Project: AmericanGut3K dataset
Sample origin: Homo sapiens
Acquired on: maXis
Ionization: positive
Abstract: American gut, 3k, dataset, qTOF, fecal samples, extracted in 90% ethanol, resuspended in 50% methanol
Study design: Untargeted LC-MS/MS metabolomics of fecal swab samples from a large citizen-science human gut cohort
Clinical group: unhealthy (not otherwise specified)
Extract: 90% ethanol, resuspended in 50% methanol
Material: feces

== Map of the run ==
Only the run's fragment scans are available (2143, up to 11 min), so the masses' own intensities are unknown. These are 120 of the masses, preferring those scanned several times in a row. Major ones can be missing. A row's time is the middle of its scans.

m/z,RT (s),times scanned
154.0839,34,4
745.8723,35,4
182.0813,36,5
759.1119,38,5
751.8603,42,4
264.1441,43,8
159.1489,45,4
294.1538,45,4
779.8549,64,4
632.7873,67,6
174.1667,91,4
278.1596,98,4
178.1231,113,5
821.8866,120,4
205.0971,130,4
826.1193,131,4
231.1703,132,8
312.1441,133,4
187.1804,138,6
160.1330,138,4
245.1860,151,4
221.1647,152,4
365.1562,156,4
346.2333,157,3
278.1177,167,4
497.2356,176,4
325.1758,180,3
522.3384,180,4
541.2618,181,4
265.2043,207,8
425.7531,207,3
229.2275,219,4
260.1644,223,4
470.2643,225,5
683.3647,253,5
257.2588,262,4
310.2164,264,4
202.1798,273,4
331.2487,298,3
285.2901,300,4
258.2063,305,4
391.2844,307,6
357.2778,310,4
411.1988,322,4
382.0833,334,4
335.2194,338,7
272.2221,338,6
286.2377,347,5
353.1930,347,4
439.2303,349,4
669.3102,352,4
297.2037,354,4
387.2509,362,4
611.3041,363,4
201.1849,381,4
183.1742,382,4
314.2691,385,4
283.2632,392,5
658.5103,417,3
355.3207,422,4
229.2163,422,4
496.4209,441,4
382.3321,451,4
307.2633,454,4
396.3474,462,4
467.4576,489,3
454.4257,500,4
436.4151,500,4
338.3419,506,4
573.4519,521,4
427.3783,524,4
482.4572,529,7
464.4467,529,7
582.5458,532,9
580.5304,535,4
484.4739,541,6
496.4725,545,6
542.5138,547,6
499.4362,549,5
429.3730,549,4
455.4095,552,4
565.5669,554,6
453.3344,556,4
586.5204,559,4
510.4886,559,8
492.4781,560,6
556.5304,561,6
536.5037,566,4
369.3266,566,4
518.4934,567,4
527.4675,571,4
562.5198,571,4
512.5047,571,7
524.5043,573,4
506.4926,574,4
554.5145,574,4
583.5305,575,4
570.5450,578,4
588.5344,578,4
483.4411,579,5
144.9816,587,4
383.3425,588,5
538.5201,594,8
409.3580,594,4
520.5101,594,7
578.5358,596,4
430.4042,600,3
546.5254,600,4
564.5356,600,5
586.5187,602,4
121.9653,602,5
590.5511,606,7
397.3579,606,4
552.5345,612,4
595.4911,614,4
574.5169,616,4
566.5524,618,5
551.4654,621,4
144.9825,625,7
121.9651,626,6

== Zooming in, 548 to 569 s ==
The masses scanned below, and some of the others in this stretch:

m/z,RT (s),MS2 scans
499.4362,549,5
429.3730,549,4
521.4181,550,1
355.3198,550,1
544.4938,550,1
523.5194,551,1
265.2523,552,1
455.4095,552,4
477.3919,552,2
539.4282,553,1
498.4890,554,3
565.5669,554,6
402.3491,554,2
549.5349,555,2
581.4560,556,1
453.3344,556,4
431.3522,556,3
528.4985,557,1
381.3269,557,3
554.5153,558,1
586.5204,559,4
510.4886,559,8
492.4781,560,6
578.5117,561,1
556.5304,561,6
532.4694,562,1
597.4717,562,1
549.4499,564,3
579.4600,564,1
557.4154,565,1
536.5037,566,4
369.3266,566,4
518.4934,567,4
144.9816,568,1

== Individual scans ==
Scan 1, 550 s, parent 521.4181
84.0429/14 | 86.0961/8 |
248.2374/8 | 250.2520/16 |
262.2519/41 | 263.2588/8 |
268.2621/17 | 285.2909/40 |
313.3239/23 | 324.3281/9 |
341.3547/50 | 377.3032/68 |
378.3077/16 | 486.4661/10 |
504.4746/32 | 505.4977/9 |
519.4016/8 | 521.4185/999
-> Mass differences fit C6H12O6 to 341.3547. Low-mass fragments fit 86.0961 C5H12N+. No formula scored well. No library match.

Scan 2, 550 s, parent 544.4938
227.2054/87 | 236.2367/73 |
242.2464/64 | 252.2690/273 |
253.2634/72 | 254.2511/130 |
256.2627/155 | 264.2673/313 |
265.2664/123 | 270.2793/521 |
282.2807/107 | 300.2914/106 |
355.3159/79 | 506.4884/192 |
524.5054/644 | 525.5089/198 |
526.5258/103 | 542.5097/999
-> Ion formula probably C32H66NO5+.

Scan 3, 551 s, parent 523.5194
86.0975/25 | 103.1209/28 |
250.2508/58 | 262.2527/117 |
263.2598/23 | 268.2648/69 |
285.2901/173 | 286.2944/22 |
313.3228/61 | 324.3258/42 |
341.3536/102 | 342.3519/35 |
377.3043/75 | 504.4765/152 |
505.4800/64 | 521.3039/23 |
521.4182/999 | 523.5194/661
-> Ion formula probably C33H67N2O2+. This scan alone may not settle the call.

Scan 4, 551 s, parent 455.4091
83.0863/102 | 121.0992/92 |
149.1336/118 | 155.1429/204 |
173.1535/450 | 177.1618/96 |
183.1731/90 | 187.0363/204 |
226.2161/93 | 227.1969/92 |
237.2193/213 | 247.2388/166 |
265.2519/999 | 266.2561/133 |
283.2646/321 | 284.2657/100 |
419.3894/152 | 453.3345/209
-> Ion formula probably C28H55O4+. This scan alone may not settle the call.
Ranked candidates for C28H54O4 [M+H]+: 12-decanoyloxyoctadecanoic acid, CCCCCCCCCC(=O)OC(CCCCCC)CCCCCCCCCCC(=O)O: 0.10 | FAHFA 28:0, CCCCCCCCCC(=O)OC(CCCCCCCCC)CCCCCCCC(=O)O: 0.06 | [(3S,6R)-1-hydroxy-3-methyl-4-oxoheptadecan-6-yl] decanoate, CCCCCCCCCCCC(CC(=O)C(C)CCO)OC(=O)CCCCCCCCC: 0.04 | 3-tetradecanoyloxytetradecanoic acid, CCCCCCCCCCCCCC(=O)OC(CCCCCCCCCCC)CC(=O)O: 0.03 | none of these: 0.77
Peaks: 265.2519 C18H33O+ (C10H22O3 lost) | 183.1731 C12H23O+ | 173.1535 C10H21O2+ | 155.1429 C10H19O+ | 83.0863 C6H11+

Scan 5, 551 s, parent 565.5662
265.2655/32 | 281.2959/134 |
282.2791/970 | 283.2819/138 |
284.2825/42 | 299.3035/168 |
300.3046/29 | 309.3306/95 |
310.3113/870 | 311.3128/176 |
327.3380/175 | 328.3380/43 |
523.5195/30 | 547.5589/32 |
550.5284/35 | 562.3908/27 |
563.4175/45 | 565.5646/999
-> The ion is C36H73N2O2+. This scan alone may not settle the call.

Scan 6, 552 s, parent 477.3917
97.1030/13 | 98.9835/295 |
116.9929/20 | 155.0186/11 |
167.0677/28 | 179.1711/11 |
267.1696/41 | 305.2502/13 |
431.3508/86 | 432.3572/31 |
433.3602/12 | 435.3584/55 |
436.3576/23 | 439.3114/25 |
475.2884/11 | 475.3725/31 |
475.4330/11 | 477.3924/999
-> Ion formula probably C28H54NaO4+. This ion alone may not settle the call.
Peaks: 477.3924 C28H54NaO4+ (precursor) | 167.0677 C7H12NaO3+

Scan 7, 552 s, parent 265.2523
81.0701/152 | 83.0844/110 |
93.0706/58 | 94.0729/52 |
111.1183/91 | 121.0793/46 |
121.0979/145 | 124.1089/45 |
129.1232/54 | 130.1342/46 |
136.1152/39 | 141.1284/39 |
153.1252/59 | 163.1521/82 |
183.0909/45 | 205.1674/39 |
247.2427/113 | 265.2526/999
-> Likely formula C18H32O ([M+H]+, ion C18H33O+).

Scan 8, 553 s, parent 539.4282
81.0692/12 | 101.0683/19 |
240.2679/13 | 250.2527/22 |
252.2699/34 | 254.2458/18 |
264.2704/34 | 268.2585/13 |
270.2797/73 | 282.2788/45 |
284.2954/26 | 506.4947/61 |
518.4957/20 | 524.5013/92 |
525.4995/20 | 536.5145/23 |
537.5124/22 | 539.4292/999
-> Ion formula probably C30H60NaO6+. This ion alone may not settle the call.

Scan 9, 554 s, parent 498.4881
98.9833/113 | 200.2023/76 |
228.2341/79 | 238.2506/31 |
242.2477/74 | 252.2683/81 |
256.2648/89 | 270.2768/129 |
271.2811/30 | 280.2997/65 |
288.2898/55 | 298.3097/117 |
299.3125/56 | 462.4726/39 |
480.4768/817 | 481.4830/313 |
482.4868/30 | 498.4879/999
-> Tentatively the lipid Cer 31:0;O2 (C31H63NO3, [M+H]+).
Peaks: 498.4879 C31H64NO3+ (precursor) | 480.4768 C31H62NO2+ (H2O lost) | 298.3097 C19H40NO+ | 288.2898 C17H38NO2+ | 280.2997 C19H38N+ | 252.2683 C17H34N+ | 242.2477 C15H32NO+

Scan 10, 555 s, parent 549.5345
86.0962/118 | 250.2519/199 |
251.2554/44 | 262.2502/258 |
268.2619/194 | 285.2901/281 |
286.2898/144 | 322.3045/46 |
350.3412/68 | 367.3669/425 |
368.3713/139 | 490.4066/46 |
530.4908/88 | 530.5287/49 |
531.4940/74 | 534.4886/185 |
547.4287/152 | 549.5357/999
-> Ion formula probably C35H69N2O2+. This scan alone may not settle the call.
Peaks: 549.5357 C35H69N2O2+ (precursor) | 367.3669 C23H47N2O+ (C12H22O lost) | 350.3412 C23H44NO+ (C12H25NO lost) | 285.2901 C17H37N2O+ | 268.2619 C17H34NO+ | 250.2519 C17H32N+ | 86.0962 C5H12N+

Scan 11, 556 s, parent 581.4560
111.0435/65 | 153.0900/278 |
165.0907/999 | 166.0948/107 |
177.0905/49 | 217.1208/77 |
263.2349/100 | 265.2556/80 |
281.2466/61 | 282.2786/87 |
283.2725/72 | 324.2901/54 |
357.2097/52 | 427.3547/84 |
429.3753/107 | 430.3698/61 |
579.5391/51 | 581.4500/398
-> Ion formula probably C38H61O4+.
Peaks: 581.4500 C38H61O4+ (precursor) | 427.3547 C29H47O2+ (C9H14O2 lost) | 281.2466 C18H33O2+ | 217.1208 C14H17O2+ | 177.0905 C11H13O2+ | 165.0907 C10H13O2+ | 153.0900 C9H13O2+ | 111.0435 C6H7O2+

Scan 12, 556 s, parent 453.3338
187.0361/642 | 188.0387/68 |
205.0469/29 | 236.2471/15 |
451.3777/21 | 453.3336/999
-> Ion formula probably C23H50O6P+. This scan alone may not settle the call.
Ranked candidates for C23H49O6P [M+H]+: 2,3-dihydroxypropyl icosyl hydrogen phosphate, CCCCCCCCCCCCCCCCCCCCOP(=O)(O)OCC(O)CO: 0.08 | CC(C)(CCCCCO)CCCCOCCCCC(C)(C)CCCCOP(=O)(O)O: 0.03 | none of these: 0.89
Peaks: 453.3336 C23H50O6P+ (precursor) | 187.0361 C4H12O6P+

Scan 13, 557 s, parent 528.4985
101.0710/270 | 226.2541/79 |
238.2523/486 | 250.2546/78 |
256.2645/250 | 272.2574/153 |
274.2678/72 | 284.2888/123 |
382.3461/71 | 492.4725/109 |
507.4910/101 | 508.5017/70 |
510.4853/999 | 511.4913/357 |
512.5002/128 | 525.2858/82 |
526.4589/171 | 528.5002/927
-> Tentatively the lipid Cer 32:0;O3 (C32H65NO4, [M+H]+). This scan alone may not settle the call.
Peaks: 528.5002 C32H66NO4+ (precursor) | 510.4853 C32H64NO3+ (H2O lost) | 272.2574 C16H34NO2+ | 238.2523 C16H32N+

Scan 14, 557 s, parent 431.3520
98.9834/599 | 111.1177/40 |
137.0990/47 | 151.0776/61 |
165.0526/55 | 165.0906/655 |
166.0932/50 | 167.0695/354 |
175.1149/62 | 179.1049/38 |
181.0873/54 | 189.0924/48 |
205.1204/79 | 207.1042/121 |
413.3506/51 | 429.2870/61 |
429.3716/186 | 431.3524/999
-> The ion is C28H47O3+. This scan alone may not settle the call.
Peaks: 431.3524 C28H47O3+ (precursor) | 167.0695 C9H11O3+ | 165.0906 C10H13O2+

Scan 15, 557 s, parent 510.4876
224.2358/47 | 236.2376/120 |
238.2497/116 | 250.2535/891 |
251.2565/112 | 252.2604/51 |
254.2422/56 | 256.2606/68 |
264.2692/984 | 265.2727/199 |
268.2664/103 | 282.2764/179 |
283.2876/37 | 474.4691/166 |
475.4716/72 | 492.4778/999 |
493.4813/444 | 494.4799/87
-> Comes out with scan 13, and the two masses fit one molecule, C32H65NO4, as [M+H]+ there and [M+H-H2O]+ here. So this ion is probably C32H64NO3+.

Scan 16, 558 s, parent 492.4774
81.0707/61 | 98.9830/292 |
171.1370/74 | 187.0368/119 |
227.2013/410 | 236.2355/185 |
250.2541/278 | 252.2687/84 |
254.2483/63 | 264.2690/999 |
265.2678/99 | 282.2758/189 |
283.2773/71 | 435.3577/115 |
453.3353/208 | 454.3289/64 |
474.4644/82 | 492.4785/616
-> The ion is C32H62NO2+.

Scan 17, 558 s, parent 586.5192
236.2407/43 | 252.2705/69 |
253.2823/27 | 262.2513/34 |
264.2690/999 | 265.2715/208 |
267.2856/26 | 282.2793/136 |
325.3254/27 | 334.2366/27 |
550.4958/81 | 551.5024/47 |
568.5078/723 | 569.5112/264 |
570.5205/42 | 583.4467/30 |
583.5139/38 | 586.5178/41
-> The ion is C38H68NO3+.

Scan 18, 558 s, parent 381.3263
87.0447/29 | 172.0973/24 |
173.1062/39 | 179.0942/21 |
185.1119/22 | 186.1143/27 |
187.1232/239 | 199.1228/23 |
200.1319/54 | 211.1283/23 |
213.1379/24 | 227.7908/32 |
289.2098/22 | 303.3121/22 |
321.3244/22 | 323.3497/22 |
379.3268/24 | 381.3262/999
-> Ion formula probably C26H41N2+.
Peaks: 381.3262 C26H41N2+ (precursor) | 213.1379 C14H17N2+ (C12H24 lost) | 199.1228 C13H15N2+ (C13H26 lost) | 187.1232 C12H15N2+ (C14H26 lost) | 186.1143 C12H14N2+• | 173.1062 C11H13N2+

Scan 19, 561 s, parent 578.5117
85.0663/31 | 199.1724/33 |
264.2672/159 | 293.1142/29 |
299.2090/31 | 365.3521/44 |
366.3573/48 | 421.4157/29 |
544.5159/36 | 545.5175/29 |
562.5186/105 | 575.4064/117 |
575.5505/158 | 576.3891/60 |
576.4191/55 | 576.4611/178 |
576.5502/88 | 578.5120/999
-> The ion is C34H69NNaO4+. This ion alone may not settle the call.

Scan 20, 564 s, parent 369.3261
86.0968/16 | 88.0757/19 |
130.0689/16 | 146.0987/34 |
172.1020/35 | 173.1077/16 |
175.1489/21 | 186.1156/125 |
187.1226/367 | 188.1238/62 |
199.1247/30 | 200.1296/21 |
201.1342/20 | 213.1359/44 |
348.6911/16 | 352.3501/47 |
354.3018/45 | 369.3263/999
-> Ion formula probably C25H41N2+. This scan alone may not settle the call.
Peaks: 369.3263 C25H41N2+ (precursor) | 354.3018 C24H38N2+• | 187.1226 C12H15N2+ (C13H26 lost) | 186.1156 C12H14N2+• | 86.0968 C5H12N+

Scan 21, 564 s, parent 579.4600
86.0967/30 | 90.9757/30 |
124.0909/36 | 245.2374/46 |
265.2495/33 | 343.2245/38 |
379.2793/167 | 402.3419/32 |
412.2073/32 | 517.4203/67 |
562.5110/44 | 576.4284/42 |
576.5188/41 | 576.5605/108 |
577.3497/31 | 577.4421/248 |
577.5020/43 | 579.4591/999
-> Low-mass fragments fit 86.0967 C5H12N+. No formula scored well. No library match.

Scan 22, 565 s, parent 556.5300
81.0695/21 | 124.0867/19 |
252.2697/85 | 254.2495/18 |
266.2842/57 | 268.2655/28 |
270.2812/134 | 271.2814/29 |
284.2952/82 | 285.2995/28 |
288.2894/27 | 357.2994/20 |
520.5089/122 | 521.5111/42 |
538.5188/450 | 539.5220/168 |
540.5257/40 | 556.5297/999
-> Likely formula C34H69NO4 ([M+H]+, ion C34H70NO4+). This scan alone may not settle the call.
Peaks: 556.5297 C34H70NO4+ (precursor) | 538.5188 C34H68NO3+ (H2O lost) | 520.5089 C34H66NO2+ (2 H2O lost) | 357.2994 C21H41O4+ (C13H29N lost) | 288.2894 C17H38NO2+ | 266.2842 C18H36N+ | 81.0695 C6H9+

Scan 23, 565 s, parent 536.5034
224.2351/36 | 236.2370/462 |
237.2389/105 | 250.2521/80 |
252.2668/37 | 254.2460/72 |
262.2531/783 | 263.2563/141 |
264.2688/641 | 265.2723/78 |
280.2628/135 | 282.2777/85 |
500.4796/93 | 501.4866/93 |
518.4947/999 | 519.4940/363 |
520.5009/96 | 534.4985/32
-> ceramide; Cer 34:2;O2; C34H65NO3; [M+H]+.
Peaks: 500.4796 C34H62NO+ (2 H2O lost) | 282.2777 C18H36NO+ | 280.2628 C18H34NO+ | 264.2688 C18H34N+ | 262.2531 C18H32N+ | 250.2521 C17H32N+ | 236.2370 C16H30N+

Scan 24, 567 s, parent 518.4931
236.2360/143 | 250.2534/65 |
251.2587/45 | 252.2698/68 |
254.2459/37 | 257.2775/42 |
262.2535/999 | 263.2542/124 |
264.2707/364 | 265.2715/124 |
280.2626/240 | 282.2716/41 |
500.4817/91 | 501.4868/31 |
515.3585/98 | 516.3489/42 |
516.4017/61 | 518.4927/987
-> Comes out with scan 23, and together they fit one molecule, C34H65NO3, as [M+H]+ there and [M+H-H2O]+ here. The ion is then C34H64NO2+.

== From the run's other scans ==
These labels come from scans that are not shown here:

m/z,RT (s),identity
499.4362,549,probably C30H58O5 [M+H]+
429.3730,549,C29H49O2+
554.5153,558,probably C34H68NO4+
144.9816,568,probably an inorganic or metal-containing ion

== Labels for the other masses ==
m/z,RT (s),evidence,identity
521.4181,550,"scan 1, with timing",probably [M+Na]+ of the molecule that gives 499.4362 (C30H58O5)
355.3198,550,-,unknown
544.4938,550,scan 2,tentatively C32H66NO5+
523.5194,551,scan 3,tentatively C33H67N2O2+
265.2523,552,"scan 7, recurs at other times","probably C18H32O [M+H]+ (perhaps background, or a peak's tail)"
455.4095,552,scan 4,tentatively C28H55O4+
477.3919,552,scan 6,tentatively C28H54NaO4+
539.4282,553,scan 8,tentatively C30H60NaO6+
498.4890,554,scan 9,"tentatively Cer 31:0;O2, C31H63NO3 [M+H]+"
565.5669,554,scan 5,probably C36H73N2O2+
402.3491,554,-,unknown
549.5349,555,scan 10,tentatively C35H69N2O2+
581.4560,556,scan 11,tentatively C38H61O4+
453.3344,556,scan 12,tentatively C23H50O6P+
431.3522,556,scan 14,probably C28H47O3+
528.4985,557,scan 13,"tentatively Cer 32:0;O3, C32H65NO4 [M+H]+"
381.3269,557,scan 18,tentatively C26H41N2+
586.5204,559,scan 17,probably C38H68NO3+
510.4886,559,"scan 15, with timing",probably [M+H-H2O]+ of the molecule that gives 528.4985 (tentatively Cer 32:0;O3)
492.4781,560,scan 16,probably C32H62NO2+
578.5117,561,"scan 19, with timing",probably [M+Na]+ of the molecule that gives 556.5304 (C34H69NO4)
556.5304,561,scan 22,probably C34H69NO4 [M+H]+
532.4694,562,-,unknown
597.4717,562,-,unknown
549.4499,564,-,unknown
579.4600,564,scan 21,unknown
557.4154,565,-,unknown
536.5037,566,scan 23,"Cer 34:2;O2, C34H65NO3 [M+H]+"
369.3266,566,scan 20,tentatively C25H41N2+
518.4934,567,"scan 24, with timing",probably [M+H-H2O]+ of the molecule that gives 536.5037 (Cer 34:2;O2)

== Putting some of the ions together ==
- At 549 s, 2 masses probably come from one molecule, C30H58O5: 499.4362 [M+H]+ and 521.4181 [M+Na]+.
- At 557 s, 2 masses probably come from one molecule, tentatively Cer 32:0;O3 (C32H65NO4): 528.4985 [M+H]+ and 510.4886 [M+H-H2O]+.
- At 561 s, 2 masses probably come from one molecule, C34H69NO4: 556.5304 [M+H]+ and 578.5117 [M+Na]+.
- At 566 s, 2 masses probably come from one molecule, Cer 34:2;O2 (C34H65NO3): 536.5037 [M+H]+ and 518.4934 [M+H-H2O]+.